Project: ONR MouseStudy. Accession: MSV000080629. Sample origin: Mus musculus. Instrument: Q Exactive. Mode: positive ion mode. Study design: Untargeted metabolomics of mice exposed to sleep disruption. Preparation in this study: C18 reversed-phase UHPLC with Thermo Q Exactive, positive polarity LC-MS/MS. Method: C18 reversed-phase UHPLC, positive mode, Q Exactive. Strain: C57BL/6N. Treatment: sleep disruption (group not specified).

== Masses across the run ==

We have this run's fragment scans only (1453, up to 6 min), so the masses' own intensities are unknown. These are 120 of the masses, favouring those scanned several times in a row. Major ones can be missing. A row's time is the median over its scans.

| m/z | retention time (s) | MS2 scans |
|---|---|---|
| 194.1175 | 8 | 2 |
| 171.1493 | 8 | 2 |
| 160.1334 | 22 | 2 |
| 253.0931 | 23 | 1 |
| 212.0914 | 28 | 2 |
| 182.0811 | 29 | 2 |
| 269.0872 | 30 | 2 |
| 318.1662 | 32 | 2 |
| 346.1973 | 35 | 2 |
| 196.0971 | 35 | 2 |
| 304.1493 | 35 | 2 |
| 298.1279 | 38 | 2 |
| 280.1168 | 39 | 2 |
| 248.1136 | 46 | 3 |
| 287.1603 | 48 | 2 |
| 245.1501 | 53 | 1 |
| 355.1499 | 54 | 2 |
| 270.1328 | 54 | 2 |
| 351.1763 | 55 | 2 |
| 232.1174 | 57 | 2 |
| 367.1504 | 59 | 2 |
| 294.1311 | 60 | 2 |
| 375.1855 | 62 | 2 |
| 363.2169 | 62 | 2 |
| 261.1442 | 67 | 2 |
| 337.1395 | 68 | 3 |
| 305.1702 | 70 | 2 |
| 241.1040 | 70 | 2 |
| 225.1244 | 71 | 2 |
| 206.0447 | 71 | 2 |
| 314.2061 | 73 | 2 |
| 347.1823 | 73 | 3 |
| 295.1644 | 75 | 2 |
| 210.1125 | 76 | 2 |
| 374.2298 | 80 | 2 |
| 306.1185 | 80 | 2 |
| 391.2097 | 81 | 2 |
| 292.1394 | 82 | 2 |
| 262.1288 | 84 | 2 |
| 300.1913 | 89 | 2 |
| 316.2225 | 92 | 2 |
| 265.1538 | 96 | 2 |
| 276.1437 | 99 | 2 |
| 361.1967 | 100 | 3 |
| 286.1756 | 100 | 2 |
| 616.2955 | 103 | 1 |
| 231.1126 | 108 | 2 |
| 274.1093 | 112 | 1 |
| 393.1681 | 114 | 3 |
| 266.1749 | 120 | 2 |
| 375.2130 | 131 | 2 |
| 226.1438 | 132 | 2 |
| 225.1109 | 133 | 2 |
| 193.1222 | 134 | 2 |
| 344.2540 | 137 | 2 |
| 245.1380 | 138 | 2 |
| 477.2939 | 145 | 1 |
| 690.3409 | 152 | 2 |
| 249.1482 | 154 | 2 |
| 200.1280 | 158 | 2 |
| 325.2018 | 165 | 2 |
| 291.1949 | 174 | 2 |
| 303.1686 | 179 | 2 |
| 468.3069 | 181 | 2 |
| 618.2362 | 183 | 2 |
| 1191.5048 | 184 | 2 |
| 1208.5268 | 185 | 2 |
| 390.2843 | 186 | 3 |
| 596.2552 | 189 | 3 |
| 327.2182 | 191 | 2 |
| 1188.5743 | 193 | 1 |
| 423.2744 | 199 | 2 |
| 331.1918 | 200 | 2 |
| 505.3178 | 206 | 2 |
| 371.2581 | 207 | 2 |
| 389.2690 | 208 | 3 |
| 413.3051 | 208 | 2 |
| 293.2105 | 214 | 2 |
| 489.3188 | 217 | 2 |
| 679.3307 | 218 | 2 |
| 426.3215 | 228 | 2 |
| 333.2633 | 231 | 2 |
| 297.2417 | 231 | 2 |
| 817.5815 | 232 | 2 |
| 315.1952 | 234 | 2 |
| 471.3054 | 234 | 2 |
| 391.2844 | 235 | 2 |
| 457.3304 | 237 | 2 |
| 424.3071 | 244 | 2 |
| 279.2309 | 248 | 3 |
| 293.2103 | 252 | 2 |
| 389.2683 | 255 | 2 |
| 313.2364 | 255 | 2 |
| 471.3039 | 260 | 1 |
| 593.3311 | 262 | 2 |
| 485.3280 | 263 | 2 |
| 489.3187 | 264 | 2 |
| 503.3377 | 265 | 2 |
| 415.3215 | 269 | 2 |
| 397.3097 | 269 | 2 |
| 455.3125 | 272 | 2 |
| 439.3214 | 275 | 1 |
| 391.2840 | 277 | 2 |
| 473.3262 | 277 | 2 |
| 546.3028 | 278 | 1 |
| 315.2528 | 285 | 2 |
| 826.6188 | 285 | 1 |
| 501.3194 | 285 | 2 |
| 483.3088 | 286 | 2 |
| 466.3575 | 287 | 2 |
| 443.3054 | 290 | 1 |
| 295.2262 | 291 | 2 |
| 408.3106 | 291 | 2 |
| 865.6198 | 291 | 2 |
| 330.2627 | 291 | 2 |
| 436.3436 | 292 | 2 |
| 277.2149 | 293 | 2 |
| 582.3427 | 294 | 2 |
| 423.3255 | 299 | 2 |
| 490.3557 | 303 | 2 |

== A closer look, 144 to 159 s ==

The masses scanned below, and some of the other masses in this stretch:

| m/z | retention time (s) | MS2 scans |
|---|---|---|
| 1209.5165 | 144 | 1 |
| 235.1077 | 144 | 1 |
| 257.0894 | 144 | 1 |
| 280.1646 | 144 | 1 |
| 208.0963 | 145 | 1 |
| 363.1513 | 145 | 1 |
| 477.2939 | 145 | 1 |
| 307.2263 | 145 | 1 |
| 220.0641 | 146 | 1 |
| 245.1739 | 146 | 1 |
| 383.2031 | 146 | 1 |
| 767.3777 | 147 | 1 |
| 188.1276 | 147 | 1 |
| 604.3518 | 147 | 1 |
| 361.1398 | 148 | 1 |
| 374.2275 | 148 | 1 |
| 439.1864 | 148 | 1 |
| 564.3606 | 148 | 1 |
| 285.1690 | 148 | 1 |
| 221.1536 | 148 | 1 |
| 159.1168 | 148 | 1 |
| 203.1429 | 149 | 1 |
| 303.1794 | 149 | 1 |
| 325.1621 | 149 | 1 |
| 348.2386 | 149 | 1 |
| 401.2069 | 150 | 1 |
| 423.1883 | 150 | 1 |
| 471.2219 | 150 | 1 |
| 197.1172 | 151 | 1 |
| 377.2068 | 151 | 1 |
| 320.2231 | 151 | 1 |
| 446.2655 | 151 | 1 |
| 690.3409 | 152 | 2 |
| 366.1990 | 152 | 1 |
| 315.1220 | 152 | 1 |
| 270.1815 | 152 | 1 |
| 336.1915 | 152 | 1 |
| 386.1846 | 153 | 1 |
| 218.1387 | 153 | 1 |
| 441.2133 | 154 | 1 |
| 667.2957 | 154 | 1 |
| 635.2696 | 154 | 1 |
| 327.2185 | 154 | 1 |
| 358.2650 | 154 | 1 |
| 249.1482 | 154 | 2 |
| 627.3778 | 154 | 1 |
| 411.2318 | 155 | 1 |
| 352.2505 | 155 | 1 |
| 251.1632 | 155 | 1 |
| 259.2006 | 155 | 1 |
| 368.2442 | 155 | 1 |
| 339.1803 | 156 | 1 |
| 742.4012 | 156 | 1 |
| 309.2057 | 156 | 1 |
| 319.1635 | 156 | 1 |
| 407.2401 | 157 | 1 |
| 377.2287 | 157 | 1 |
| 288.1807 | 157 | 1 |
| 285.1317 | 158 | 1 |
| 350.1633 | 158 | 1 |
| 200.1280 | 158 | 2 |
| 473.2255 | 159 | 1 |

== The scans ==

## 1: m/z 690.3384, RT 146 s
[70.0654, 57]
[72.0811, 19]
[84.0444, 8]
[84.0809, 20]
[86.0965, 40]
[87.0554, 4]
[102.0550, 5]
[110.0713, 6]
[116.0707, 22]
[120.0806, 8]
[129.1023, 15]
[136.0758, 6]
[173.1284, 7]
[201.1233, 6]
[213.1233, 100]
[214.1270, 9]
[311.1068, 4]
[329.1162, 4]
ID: Ion formula probably C30H52N5O11S+. This scan alone may not settle the call.
Fragment ions: m/z 70.0654 C4H8N+; m/z 72.0811 C4H10N+; m/z 84.0444 C4H6NO+; m/z 84.0809 C5H10N+; m/z 86.0965 C5H12N+; m/z 87.0554 C3H7N2O+; m/z 102.0550 C4H8NO2+; m/z 110.0713 C5H8N3+; m/z 116.0707 C5H10NO2+; m/z 120.0806 C8H10N+; m/z 129.1023 C6H13N2O+; m/z 136.0758 C8H10NO+; m/z 173.1284 C8H17N2O2+; m/z 201.1233 C9H17N2O3+; m/z 213.1233 C10H17N2O3+

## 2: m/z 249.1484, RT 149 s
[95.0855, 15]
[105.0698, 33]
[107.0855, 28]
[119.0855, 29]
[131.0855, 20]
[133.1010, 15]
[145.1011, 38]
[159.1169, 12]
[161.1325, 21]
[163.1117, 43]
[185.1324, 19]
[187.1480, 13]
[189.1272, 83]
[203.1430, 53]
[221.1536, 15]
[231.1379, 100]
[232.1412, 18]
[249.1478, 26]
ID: The ion is C15H21O3+.
Fragment ions: m/z 95.0855 C7H11+ (C8H10O3 lost); m/z 105.0698 C8H9+ (C7H12O3 lost); m/z 107.0855 C8H11+ (C7H10O3 lost); m/z 119.0855 C9H11+ (C6H10O3 lost); m/z 131.0855 C10H11+ (C5H10O3 lost); m/z 145.1011 C11H13+ (C4H8O3 lost); m/z 159.1169 C12H15+ (C3H6O3 lost); m/z 161.1325 C12H17+ (C3H4O3 lost); m/z 163.1117 C11H15O+ (C4H6O2 lost); m/z 185.1324 C14H17+ (CH2O2 + H2O lost); m/z 187.1480 C14H19+ (CH2O3 lost); m/z 189.1272 C13H17O+ (C2H4O2 lost); m/z 203.1430 C14H19O+ (CH2O2 lost); m/z 221.1536 C14H21O2+ (CO lost); m/z 231.1379 C15H19O2+ (H2O lost); m/z 249.1478 precursor

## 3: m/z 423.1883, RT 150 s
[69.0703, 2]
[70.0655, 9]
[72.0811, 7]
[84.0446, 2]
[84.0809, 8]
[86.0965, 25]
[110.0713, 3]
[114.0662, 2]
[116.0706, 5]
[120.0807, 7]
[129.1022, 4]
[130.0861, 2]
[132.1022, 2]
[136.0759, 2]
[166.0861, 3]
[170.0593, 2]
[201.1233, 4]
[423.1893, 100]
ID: Likely formula C22H28N2O5 ([M+Na]+, ion C22H28N2NaO5+). Another ion of the same compound would help confirm this.
Fragment ions: m/z 69.0703 C5H9+; m/z 70.0655 C4H8N+; m/z 72.0811 C4H10N+; m/z 84.0446 C4H6NO+; m/z 84.0809 C5H10N+; m/z 86.0965 C5H12N+; m/z 116.0706 C5H10NO2+; m/z 120.0807 C8H10N+; m/z 129.1022 C6H13N2O+; m/z 130.0861 C6H12NO2+; m/z 132.1022 C6H14NO2+; m/z 136.0759 C8H10NO+; m/z 166.0861 C9H12NO2+; m/z 170.0593 C11H8NO+; m/z 201.1233 C9H17N2O3+; m/z 423.1893 precursor

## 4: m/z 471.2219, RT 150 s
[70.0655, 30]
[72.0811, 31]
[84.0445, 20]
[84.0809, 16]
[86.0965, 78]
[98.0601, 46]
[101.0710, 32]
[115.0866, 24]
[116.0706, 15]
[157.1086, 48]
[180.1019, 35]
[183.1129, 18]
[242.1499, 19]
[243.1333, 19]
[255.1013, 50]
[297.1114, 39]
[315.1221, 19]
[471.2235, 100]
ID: Small ions: 116.0706 C5H10NO2+, 115.0866 C5H11N2O+, 101.0710 C4H9N2O+, 86.0965 C5H12N+, 84.0809 C5H10N+, 84.0445 C4H6NO+, 72.0811 C4H10N+, 70.0655 C4H8N+. Possible markers: 86.0965 (leucine or isoleucine immonium), 84.0809 (lysine or pipecolate immonium), 84.0445 (glutamate or glutamine fragment). Formula: undetermined. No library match.

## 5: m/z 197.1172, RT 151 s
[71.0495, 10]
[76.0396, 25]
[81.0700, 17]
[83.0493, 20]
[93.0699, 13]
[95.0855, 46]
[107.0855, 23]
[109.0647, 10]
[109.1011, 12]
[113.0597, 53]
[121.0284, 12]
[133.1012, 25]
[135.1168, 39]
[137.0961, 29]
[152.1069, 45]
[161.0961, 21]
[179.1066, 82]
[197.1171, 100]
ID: Likely formula C11H16O3 ([M+H]+, ion C11H17O3+).
Fragment ions: m/z 71.0495 C4H7O+ (C7H10O2 lost); m/z 81.0700 C6H9+ (C5H8O3 lost); m/z 83.0493 C5H7O+ (C6H10O2 lost); m/z 93.0699 C7H9+ (C4H8O3 lost); m/z 95.0855 C7H11+ (C4H6O3 lost); m/z 107.0855 C8H11+ (C3H6O3 lost); m/z 109.0647 C7H9O+ (C4H8O2 lost); m/z 109.1011 C8H13+ (C3H4O3 lost); m/z 113.0597 C6H9O2+ (C5H8O lost); m/z 135.1168 C10H15+ (CH2O3 lost); m/z 137.0961 C9H13O+ (C2H4O2 lost); m/z 161.0961 C11H13O+ (2 H2O lost); m/z 179.1066 C11H15O2+ (H2O lost); m/z 197.1171 precursor

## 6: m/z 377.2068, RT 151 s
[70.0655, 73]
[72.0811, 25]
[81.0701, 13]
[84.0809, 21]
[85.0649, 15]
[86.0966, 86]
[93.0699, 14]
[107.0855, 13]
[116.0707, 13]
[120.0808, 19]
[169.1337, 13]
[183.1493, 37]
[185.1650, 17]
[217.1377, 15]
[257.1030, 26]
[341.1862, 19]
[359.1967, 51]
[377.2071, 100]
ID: Ion formula probably C20H29N2O5+.
Fragment ions: m/z 70.0655 C4H8N+; m/z 72.0811 C4H10N+; m/z 81.0701 C6H9+; m/z 84.0809 C5H10N+; m/z 85.0649 C5H9O+; m/z 86.0966 C5H12N+; m/z 93.0699 C7H9+; m/z 107.0855 C8H11+; m/z 116.0707 C5H10NO2+; m/z 120.0808 C8H10N+; m/z 169.1337 C9H17N2O+; m/z 183.1493 C10H19N2O+ (C10H10O4 lost); m/z 185.1650 C10H21N2O+ (C10H8O4 lost); m/z 257.1030 C15H15NO3+•; m/z 341.1862 C20H25N2O3+ (2 H2O lost); m/z 359.1967 C20H27N2O4+ (H2O lost); m/z 377.2071 precursor

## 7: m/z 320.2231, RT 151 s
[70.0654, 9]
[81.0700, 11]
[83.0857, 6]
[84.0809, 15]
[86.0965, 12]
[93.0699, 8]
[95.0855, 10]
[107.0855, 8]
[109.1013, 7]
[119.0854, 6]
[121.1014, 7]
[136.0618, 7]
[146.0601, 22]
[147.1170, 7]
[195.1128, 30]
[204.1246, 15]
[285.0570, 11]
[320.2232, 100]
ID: Small ions: 119.0854 C9H11+, 109.1013 C8H13+, 107.0855 C8H11+, 95.0855 C7H11+, 93.0699 C7H9+, 86.0965 C5H12N+, 84.0809 C5H10N+, 83.0857 C6H11+, 81.0700 C6H9+, 70.0654 C4H8N+. Possible markers: 86.0965 (leucine or isoleucine immonium), 84.0809 (lysine or pipecolate immonium), 70.0654 (proline immonium). Formula: undetermined. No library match.

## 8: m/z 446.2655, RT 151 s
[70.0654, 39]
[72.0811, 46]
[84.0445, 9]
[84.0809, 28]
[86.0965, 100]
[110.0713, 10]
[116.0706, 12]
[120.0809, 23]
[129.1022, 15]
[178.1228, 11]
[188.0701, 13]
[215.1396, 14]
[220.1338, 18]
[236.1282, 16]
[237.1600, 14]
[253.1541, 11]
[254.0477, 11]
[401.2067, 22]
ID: Neutral losses: C2H7N to 401.2067. Small ions: 120.0809 C8H10N+, 116.0706 C5H10NO2+, 86.0965 C5H12N+, 84.0809 C5H10N+, 84.0445 C4H6NO+, 72.0811 C4H10N+, 70.0654 C4H8N+. Possible markers: 120.0809 (phenylalanine immonium), 86.0965 (leucine or isoleucine immonium), 84.0809 (lysine or pipecolate immonium). Formula: undetermined. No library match.

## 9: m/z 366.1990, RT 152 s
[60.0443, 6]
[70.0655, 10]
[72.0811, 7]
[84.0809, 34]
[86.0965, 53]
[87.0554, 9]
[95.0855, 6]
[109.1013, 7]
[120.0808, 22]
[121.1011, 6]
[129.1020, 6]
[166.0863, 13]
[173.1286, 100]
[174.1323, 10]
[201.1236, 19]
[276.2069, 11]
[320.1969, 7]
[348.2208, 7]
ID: Likely formula C18H27N3O5 ([M+H]+, ion C18H28N3O5+). Class: Polypeptides.
Ranked candidates for C18H27N3O5 [M+H]+: Ser-Ile-Phe, CCC(C)C(NC(=O)C(N)CO)C(=O)NC(Cc1ccccc1)C(=O)O (0.23); Ser-Leu-Phe, CC(C)CC(NC(=O)C(N)CO)C(=O)NC(Cc1ccccc1)C(=O)O (0.13); other (0.64)
Fragment ions: m/z 60.0443 C2H6NO+; m/z 70.0655 C4H8N+; m/z 72.0811 C4H10N+; m/z 84.0809 C5H10N+; m/z 86.0965 C5H12N+; m/z 87.0554 C3H7N2O+; m/z 95.0855 C7H11+; m/z 109.1013 C8H13+; m/z 120.0808 C8H10N+; m/z 129.1020 C6H13N2O+; m/z 166.0863 C9H12NO2+; m/z 173.1286 C8H17N2O2+ (C10H11NO3 lost); m/z 201.1236 C9H17N2O3+ (C9H11NO2 lost); m/z 276.2069 C16H26N3O+ (C2H2O4 lost); m/z 320.1969 C17H26N3O3+ (CH2O2 lost)

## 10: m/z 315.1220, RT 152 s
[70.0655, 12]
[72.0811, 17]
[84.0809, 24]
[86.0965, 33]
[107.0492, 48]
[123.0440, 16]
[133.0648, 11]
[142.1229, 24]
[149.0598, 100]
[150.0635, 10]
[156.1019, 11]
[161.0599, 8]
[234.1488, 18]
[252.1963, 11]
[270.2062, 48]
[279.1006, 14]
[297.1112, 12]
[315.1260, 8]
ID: Neutral losses: H2O to 297.1112, 2 H2O to 279.1006. Small ions: 86.0965 C5H12N+, 84.0809 C5H10N+, 72.0811 C4H10N+, 70.0655 C4H8N+. Possible markers: 86.0965 (leucine or isoleucine immonium), 84.0809 (lysine or pipecolate immonium). Formula: undetermined. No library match.

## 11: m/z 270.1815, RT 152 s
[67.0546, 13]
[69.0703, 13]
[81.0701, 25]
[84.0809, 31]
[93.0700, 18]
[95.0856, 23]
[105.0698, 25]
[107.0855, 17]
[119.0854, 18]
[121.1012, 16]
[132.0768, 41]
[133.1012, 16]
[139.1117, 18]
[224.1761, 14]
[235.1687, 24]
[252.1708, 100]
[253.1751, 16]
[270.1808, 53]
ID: Likely formula C13H23N3O3 ([M+H]+, ion C13H24N3O3+).
Fragment ions: m/z 67.0546 C5H7+; m/z 69.0703 C5H9+; m/z 81.0701 C6H9+ (C7H15N3O3 lost); m/z 84.0809 C5H10N+ (C8H14N2O3 lost); m/z 93.0700 C7H9+ (C6H15N3O3 lost); m/z 95.0856 C7H11+ (C6H13N3O3 lost); m/z 105.0698 C8H9+ (C5H15N3O3 lost); m/z 107.0855 C8H11+ (C5H13N3O3 lost); m/z 119.0854 C9H11+ (C4H13N3O3 lost); m/z 132.0768 C4H10N3O2+ (C9H14O lost); m/z 139.1117 C9H15O+ (C4H9N3O2 lost); m/z 224.1761 C12H22N3O+ (CH2O2 lost); m/z 235.1687 C13H21N3O+•; m/z 252.1708 C13H22N3O2+ (H2O lost); m/z 270.1808 precursor

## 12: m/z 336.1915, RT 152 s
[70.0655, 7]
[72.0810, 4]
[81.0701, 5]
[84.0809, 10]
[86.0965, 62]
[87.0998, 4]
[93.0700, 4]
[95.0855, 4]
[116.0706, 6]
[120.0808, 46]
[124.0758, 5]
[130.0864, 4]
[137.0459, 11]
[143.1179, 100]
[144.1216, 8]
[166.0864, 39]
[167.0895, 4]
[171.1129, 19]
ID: [M+H]+ of C17H25N3O4; a weak lead is Gly-Leu-Phe, CC(C)CC(NC(=O)CN)C(=O)NC(Cc1ccccc1)C(=O)O or something close to it.
Ranked candidates for C17H25N3O4 [M+H]+: Gly-Leu-Phe, CC(C)CC(NC(=O)CN)C(=O)NC(Cc1ccccc1)C(=O)O (0.12); Gly-Ile-Phe, CCC(C)C(NC(=O)CN)C(=O)NC(Cc1ccccc1)C(=O)O (0.04); other (0.84)
Fragment ions: m/z 70.0655 C4H8N+; m/z 81.0701 C6H9+; m/z 84.0809 C5H10N+; m/z 86.0965 C5H12N+; m/z 93.0700 C7H9+; m/z 95.0855 C7H11+; m/z 116.0706 C5H10NO2+; m/z 120.0808 C8H10N+; m/z 124.0758 C7H10NO+; m/z 143.1179 C7H15N2O+ (C10H11NO3 lost); m/z 166.0864 C9H12NO2+ (C8H14N2O2 lost); m/z 171.1129 C8H15N2O2+ (C9H11NO2 lost)

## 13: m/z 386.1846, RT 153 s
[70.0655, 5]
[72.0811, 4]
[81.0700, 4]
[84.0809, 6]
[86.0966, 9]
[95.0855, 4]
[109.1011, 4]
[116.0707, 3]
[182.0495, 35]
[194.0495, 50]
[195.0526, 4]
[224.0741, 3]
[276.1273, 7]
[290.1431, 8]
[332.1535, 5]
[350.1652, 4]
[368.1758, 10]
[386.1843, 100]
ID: Neutral losses: H2O to 368.1758. Small ions: 116.0707 C5H10NO2+, 109.1011 C8H13+, 95.0855 C7H11+, 86.0966 C5H12N+, 84.0809 C5H10N+, 81.0700 C6H9+, 72.0811 C4H10N+, 70.0655 C4H8N+. Possible markers: 86.0966 (leucine or isoleucine immonium). Formula: undetermined. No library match.

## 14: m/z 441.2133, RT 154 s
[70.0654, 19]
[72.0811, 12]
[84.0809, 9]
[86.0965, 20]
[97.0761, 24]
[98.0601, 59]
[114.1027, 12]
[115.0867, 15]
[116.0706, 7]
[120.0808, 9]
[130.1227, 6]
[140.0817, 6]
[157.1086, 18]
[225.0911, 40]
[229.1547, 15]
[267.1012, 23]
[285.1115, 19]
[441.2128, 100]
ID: Likely formula C23H28N4O5 ([M+H]+, ion C23H29N4O5+).
Ranked candidates for C23H28N4O5 [M+H]+: N=C(N)NCCCCNC(=O)C1c2cc(CCC(=O)O)ccc2OC1c1ccc(O)cc1 (in silico) (0.13); N=C(N)NCCCCNC(=O)C1C(c2ccc(O)cc2)C(C(=O)O)C1c1ccc(O)cc1 (in silico) (0.03); other (0.84)
Fragment ions: m/z 70.0654 C4H8N+; m/z 72.0811 C4H10N+; m/z 84.0809 C5H10N+; m/z 86.0965 C5H12N+; m/z 97.0761 C5H9N2+; m/z 98.0601 C5H8NO+; m/z 114.1027 C5H12N3+; m/z 115.0867 C5H11N2O+; m/z 116.0706 C5H10NO2+; m/z 120.0808 C8H10N+; m/z 130.1227 C7H16NO+; m/z 140.0817 C6H10N3O+; m/z 157.1086 C6H13N4O+; m/z 225.0911 C15H13O2+; m/z 229.1547 C11H21N2O3+; m/z 267.1012 C17H15O3+ (C6H14N4O2 lost); m/z 285.1115 C17H17O4+ (C6H12N4O lost); m/z 441.2128 precursor

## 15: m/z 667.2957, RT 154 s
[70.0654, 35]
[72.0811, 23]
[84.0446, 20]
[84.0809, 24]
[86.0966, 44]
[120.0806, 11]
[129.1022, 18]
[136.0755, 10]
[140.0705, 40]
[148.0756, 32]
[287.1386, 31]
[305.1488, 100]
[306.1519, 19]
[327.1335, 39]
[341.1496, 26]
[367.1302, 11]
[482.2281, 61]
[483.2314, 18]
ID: Ion formula probably C34H43N4O10+.
Fragment ions: m/z 70.0654 C4H8N+; m/z 72.0811 C4H10N+; m/z 84.0446 C4H6NO+; m/z 84.0809 C5H10N+; m/z 86.0966 C5H12N+; m/z 120.0806 C8H10N+; m/z 129.1022 C6H13N2O+; m/z 136.0755 C8H10NO+; m/z 140.0705 C7H10NO2+; m/z 148.0756 C9H10NO+; m/z 287.1386 C16H19N2O3+; m/z 305.1488 C16H21N2O4+; m/z 327.1335 C18H19N2O4+; m/z 341.1496 C19H21N2O4+; m/z 367.1302 C20H19N2O5+; m/z 482.2281 C26H32N3O6+ (C8H11NO4 lost)

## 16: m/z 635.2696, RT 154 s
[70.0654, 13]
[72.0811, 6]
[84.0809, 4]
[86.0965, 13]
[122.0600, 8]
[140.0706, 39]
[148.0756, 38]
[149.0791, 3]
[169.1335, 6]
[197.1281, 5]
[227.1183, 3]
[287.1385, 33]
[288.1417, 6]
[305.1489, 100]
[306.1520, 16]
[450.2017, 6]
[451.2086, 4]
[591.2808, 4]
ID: Likely formula C33H38N4O9 ([M+H]+, ion C33H39N4O9+). This scan alone may not settle the call.
Fragment ions: m/z 70.0654 C4H8N+; m/z 72.0811 C4H10N+; m/z 84.0809 C5H10N+; m/z 86.0965 C5H12N+; m/z 122.0600 C7H8NO+; m/z 140.0706 C7H10NO2+; m/z 148.0756 C9H10NO+; m/z 169.1335 C9H17N2O+; m/z 197.1281 C10H17N2O2+; m/z 287.1385 C16H19N2O3+; m/z 305.1489 C16H21N2O4+; m/z 450.2017 C25H28N3O5+ (C8H11NO4 lost)

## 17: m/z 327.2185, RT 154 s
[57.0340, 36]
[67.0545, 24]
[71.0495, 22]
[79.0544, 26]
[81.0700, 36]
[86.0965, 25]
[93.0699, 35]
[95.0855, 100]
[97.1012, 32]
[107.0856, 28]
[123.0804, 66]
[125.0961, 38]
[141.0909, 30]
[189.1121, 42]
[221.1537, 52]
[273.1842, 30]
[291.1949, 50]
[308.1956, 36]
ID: Small ions: 107.0856 C8H11+, 97.1012 C7H13+, 95.0855 C7H11+, 93.0699 C7H9+, 86.0965 C5H12N+, 81.0700 C6H9+, 79.0544 C6H7+, 67.0545 C5H7+, 57.0340 C3H5O+. Possible markers: 86.0965 (leucine or isoleucine immonium). Formula: undetermined. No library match.

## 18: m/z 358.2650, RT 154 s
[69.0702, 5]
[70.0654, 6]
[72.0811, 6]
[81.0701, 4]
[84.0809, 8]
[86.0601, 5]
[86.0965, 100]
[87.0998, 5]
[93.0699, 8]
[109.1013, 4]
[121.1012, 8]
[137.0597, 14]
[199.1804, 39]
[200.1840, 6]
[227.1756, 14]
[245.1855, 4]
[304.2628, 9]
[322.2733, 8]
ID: Small ions: 93.0699 C7H9+, 86.0965 C5H12N+, 84.0809 C5H10N+, 72.0811 C4H10N+, 70.0654 C4H8N+, 69.0702 C5H9+. Possible markers: 86.0965 (leucine or isoleucine immonium). Formula: undetermined. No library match.

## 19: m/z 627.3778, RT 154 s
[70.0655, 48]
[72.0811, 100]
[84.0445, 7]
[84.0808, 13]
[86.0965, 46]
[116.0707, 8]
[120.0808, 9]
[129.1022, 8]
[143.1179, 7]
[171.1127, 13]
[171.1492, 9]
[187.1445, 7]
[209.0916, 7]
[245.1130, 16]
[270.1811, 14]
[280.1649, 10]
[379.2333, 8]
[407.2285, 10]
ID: Small ions: 120.0808 C8H10N+, 116.0707 C5H10NO2+, 86.0965 C5H12N+, 84.0808 C5H10N+, 84.0445 C4H6NO+, 72.0811 C4H10N+, 70.0655 C4H8N+. Possible markers: 86.0965 (leucine or isoleucine immonium), 70.0655 (proline immonium). Formula: undetermined. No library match.

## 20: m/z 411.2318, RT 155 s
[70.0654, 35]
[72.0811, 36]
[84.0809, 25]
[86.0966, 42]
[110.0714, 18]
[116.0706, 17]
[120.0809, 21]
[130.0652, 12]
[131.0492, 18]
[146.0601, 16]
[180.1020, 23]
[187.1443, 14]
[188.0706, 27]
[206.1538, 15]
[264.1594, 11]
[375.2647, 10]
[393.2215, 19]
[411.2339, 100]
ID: Neutral losses: H2O to 393.2215. Small ions: 130.0652 C9H8N+, 120.0809 C8H10N+, 116.0706 C5H10NO2+, 86.0966 C5H12N+, 84.0809 C5H10N+, 72.0811 C4H10N+, 70.0654 C4H8N+. Possible markers: 130.0652 (indole methylene), 120.0809 (phenylalanine immonium), 86.0966 (leucine or isoleucine immonium). Ranked ion formulas (unconfirmed): C17H35N2O9+ 0.31; C21H35N2O4S+ 0.11. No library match.

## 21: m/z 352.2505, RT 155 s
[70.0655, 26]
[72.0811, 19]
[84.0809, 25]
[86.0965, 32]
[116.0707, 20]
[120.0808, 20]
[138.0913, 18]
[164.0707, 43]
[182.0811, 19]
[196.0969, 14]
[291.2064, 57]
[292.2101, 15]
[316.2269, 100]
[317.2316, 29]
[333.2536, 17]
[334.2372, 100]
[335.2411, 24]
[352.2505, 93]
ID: Small ions: 120.0808 C8H10N+, 116.0707 C5H10NO2+, 86.0965 C5H12N+, 84.0809 C5H10N+, 72.0811 C4H10N+, 70.0655 C4H8N+. Possible markers: 120.0808 (phenylalanine immonium), 86.0965 (leucine or isoleucine immonium), 84.0809 (lysine or pipecolate immonium). Formula: undetermined. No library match.

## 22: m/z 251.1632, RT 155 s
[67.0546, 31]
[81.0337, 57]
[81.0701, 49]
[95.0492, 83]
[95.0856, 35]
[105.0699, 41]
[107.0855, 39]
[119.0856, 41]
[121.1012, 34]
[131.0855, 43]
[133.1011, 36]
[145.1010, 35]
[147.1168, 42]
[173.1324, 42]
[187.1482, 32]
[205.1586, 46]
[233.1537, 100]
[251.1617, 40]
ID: Neutral losses: H2O to 233.1537, CH2O2 to 205.1586, CH2O2 + H2O to 187.1482. Small ions: 173.1324 C13H17+, 145.1010 C11H13+, 131.0855 C10H11+, 119.0856 C9H11+, 107.0855 C8H11+, 105.0699 C8H9+, 95.0856 C7H11+, 81.0701 C6H9+, 67.0546 C5H7+. Formula: undetermined. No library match.

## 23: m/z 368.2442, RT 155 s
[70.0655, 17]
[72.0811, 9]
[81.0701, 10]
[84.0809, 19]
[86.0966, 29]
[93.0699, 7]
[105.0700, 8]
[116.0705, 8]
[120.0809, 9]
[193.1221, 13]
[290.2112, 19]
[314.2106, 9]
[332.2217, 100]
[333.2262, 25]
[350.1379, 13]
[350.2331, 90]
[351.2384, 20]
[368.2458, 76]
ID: Likely formula C20H33NO5 ([M+H]+, ion C20H34NO5+).
Fragment ions: m/z 70.0655 C4H8N+; m/z 72.0811 C4H10N+; m/z 81.0701 C6H9+; m/z 84.0809 C5H10N+; m/z 86.0966 C5H12N+; m/z 93.0699 C7H9+; m/z 105.0700 C8H9+; m/z 116.0705 C5H10NO2+; m/z 120.0809 C8H10N+; m/z 193.1221 C12H17O2+ (C8H17NO3 lost); m/z 290.2112 C18H28NO2+ (C2H6O3 lost); m/z 314.2106 C20H28NO2+ (3 H2O lost); m/z 332.2217 C20H30NO3+ (2 H2O lost); m/z 350.2331 C20H32NO4+ (H2O lost); m/z 368.2458 precursor

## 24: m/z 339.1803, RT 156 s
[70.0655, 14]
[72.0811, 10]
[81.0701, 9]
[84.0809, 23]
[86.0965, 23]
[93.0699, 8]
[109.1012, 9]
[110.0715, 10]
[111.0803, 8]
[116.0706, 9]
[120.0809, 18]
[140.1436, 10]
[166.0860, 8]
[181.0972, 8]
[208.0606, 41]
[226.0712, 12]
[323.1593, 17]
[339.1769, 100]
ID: Small ions: 140.1436 C9H18N+, 120.0809 C8H10N+, 116.0706 C5H10NO2+, 109.1012 C8H13+, 93.0699 C7H9+, 86.0965 C5H12N+, 84.0809 C5H10N+, 81.0701 C6H9+, 72.0811 C4H10N+, 70.0655 C4H8N+. Possible markers: 120.0809 (phenylalanine immonium), 86.0965 (leucine or isoleucine immonium), 84.0809 (lysine or pipecolate immonium). Formula: undetermined. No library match.

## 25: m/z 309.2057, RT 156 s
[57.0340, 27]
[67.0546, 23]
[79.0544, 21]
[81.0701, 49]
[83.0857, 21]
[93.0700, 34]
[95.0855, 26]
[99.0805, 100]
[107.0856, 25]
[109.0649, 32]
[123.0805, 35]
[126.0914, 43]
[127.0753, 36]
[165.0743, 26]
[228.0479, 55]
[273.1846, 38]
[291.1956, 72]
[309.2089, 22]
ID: Neutral losses: H2O to 291.1956, 2 H2O to 273.1846. Small ions: 107.0856 C8H11+, 95.0855 C7H11+, 93.0700 C7H9+, 83.0857 C6H11+, 81.0701 C6H9+, 79.0544 C6H7+, 67.0546 C5H7+, 57.0340 C3H5O+. Formula: undetermined. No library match.

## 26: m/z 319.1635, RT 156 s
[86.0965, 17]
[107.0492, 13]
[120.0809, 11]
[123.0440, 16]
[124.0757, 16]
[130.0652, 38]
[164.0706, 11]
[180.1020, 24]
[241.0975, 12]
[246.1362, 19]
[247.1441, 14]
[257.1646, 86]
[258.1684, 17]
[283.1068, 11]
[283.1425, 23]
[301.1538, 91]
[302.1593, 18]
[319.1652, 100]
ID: Likely formula C17H22N2O4 ([M+H]+, ion C17H23N2O4+).
Fragment ions: m/z 86.0965 C5H12N+; m/z 107.0492 C7H7O+; m/z 120.0809 C8H10N+ (C9H13NO4 lost); m/z 123.0440 C7H7O2+ (C10H16N2O2 lost); m/z 124.0757 C7H10NO+ (C10H13NO3 lost); m/z 130.0652 C9H8N+ (C8H15NO4 lost); m/z 164.0706 C9H10NO2+ (C8H13NO2 lost); m/z 180.1020 C10H14NO2+ (C7H9NO2 lost); m/z 241.0975 C14H13N2O2+; m/z 246.1362 C14H18N2O2+•; m/z 247.1441 C14H19N2O2+ (C3H4O2 lost); m/z 257.1646 C16H21N2O+ (CH2O3 lost); m/z 283.1425 C17H19N2O2+ (2 H2O lost); m/z 301.1538 C17H21N2O3+ (H2O lost); m/z 319.1652 precursor

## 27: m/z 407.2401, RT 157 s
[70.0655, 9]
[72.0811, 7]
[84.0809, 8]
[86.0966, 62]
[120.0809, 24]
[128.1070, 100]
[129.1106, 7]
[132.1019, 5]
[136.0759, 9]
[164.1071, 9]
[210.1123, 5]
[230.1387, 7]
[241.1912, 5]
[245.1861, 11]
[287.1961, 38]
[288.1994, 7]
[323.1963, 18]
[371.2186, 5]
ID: Neutral losses: C6H10O5 to 245.1861. Small ions: 120.0809 C8H10N+, 86.0966 C5H12N+, 84.0809 C5H10N+, 72.0811 C4H10N+, 70.0655 C4H8N+. Possible markers: 120.0809 (phenylalanine immonium), 86.0966 (leucine or isoleucine immonium). Formula: undetermined. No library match.

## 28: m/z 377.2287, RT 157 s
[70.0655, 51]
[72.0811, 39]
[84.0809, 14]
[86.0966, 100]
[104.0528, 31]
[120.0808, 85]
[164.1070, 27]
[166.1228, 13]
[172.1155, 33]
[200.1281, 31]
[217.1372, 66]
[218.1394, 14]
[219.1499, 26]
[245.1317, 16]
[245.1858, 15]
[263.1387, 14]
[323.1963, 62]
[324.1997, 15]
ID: Likely formula C17H32N2O7 ([M+H]+, ion C17H33N2O7+). This scan alone may not settle the call.
Fragment ions: m/z 70.0655 C4H8N+; m/z 72.0811 C4H10N+; m/z 84.0809 C5H10N+; m/z 86.0966 C5H12N+; m/z 120.0808 C8H10N+; m/z 164.1070 C10H14NO+; m/z 166.1228 C10H16NO+; m/z 200.1281 C10H18NO3+ (C7H15NO4 lost); m/z 245.1858 C12H25N2O3+ (C5H8O4 lost); m/z 263.1387 C14H19N2O3+; m/z 323.1963 C17H27N2O4+ (3 H2O lost)

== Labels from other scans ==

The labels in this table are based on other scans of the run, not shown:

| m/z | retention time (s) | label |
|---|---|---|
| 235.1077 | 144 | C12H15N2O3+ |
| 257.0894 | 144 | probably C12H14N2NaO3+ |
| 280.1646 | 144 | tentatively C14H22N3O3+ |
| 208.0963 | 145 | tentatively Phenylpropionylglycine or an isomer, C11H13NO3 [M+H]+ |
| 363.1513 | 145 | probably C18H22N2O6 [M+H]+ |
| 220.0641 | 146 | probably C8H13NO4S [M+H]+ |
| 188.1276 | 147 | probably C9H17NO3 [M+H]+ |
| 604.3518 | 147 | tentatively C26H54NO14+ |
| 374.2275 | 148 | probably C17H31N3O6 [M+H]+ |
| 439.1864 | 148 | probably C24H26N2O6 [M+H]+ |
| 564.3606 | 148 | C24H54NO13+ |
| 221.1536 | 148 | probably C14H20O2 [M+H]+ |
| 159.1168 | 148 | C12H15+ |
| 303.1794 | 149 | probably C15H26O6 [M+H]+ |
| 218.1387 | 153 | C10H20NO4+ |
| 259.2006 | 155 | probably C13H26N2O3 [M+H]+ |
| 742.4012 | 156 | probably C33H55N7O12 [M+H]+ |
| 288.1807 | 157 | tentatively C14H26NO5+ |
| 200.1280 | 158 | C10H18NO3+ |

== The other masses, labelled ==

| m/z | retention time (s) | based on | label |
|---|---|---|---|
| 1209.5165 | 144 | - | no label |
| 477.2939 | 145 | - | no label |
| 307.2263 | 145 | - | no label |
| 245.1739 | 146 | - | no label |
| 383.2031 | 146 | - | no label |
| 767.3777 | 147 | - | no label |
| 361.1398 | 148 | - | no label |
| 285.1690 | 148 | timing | probably [M+H-H2O]+ of the molecule that gives 303.1794 (C15H26O6) |
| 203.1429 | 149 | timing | probably [M+H-H2O]+ of the molecule that gives 221.1536 (C14H20O2) |
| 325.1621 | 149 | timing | probably [M+Na]+ of the molecule that gives 303.1794 (C15H26O6) |
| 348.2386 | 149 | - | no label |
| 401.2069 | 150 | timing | probably [M+H]+ of the molecule that gives 423.1883 (C22H28N2O5) |
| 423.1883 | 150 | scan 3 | probably C22H28N2O5 [M+Na]+ |
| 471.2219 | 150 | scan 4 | no label |
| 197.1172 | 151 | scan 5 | probably C11H16O3 [M+H]+ |
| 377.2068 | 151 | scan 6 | tentatively C20H29N2O5+ |
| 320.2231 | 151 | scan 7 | no label |
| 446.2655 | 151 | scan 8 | no label |
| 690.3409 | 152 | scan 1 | tentatively C30H52N5O11S+ |
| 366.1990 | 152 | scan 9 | probably C18H27N3O5 [M+H]+ |
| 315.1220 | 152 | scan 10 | no label |
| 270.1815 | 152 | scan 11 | probably C13H23N3O3 [M+H]+ |
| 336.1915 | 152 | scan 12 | tentatively Gly-Leu-Phe or an isomer, C17H25N3O4 [M+H]+ |
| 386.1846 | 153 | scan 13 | no label |
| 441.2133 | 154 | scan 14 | probably C23H28N4O5 [M+H]+ |
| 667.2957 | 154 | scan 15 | tentatively C34H43N4O10+ |
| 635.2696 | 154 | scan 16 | probably C33H38N4O9 [M+H]+ |
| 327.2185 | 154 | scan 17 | no label |
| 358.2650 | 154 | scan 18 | no label |
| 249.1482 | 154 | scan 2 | C15H21O3+ |
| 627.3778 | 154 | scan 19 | no label |
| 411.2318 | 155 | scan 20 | no label |
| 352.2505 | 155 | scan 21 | no label |
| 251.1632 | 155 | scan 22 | no label |
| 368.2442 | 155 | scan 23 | probably C20H33NO5 [M+H]+ |
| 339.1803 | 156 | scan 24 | no label |
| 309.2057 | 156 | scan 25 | no label |
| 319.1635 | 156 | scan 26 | probably C17H22N2O4 [M+H]+ |
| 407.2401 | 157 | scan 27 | no label |
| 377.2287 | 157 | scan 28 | probably C17H32N2O7 [M+H]+ |
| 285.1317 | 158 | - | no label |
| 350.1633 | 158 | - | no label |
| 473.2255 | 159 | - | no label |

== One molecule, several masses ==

- At 148 s, 2 masses probably come from one molecule, C14H20O2: 221.1536 [M+H]+ and 203.1429 [M+H-H2O]+.
- At 149 s, 3 masses probably come from one molecule, C15H26O6: 303.1794 [M+H]+, 325.1621 [M+Na]+ and 285.1690 [M+H-H2O]+.
- At 150 s, 2 masses probably come from one molecule, C22H28N2O5: 423.1883 [M+Na]+ and 401.2069 [M+H]+.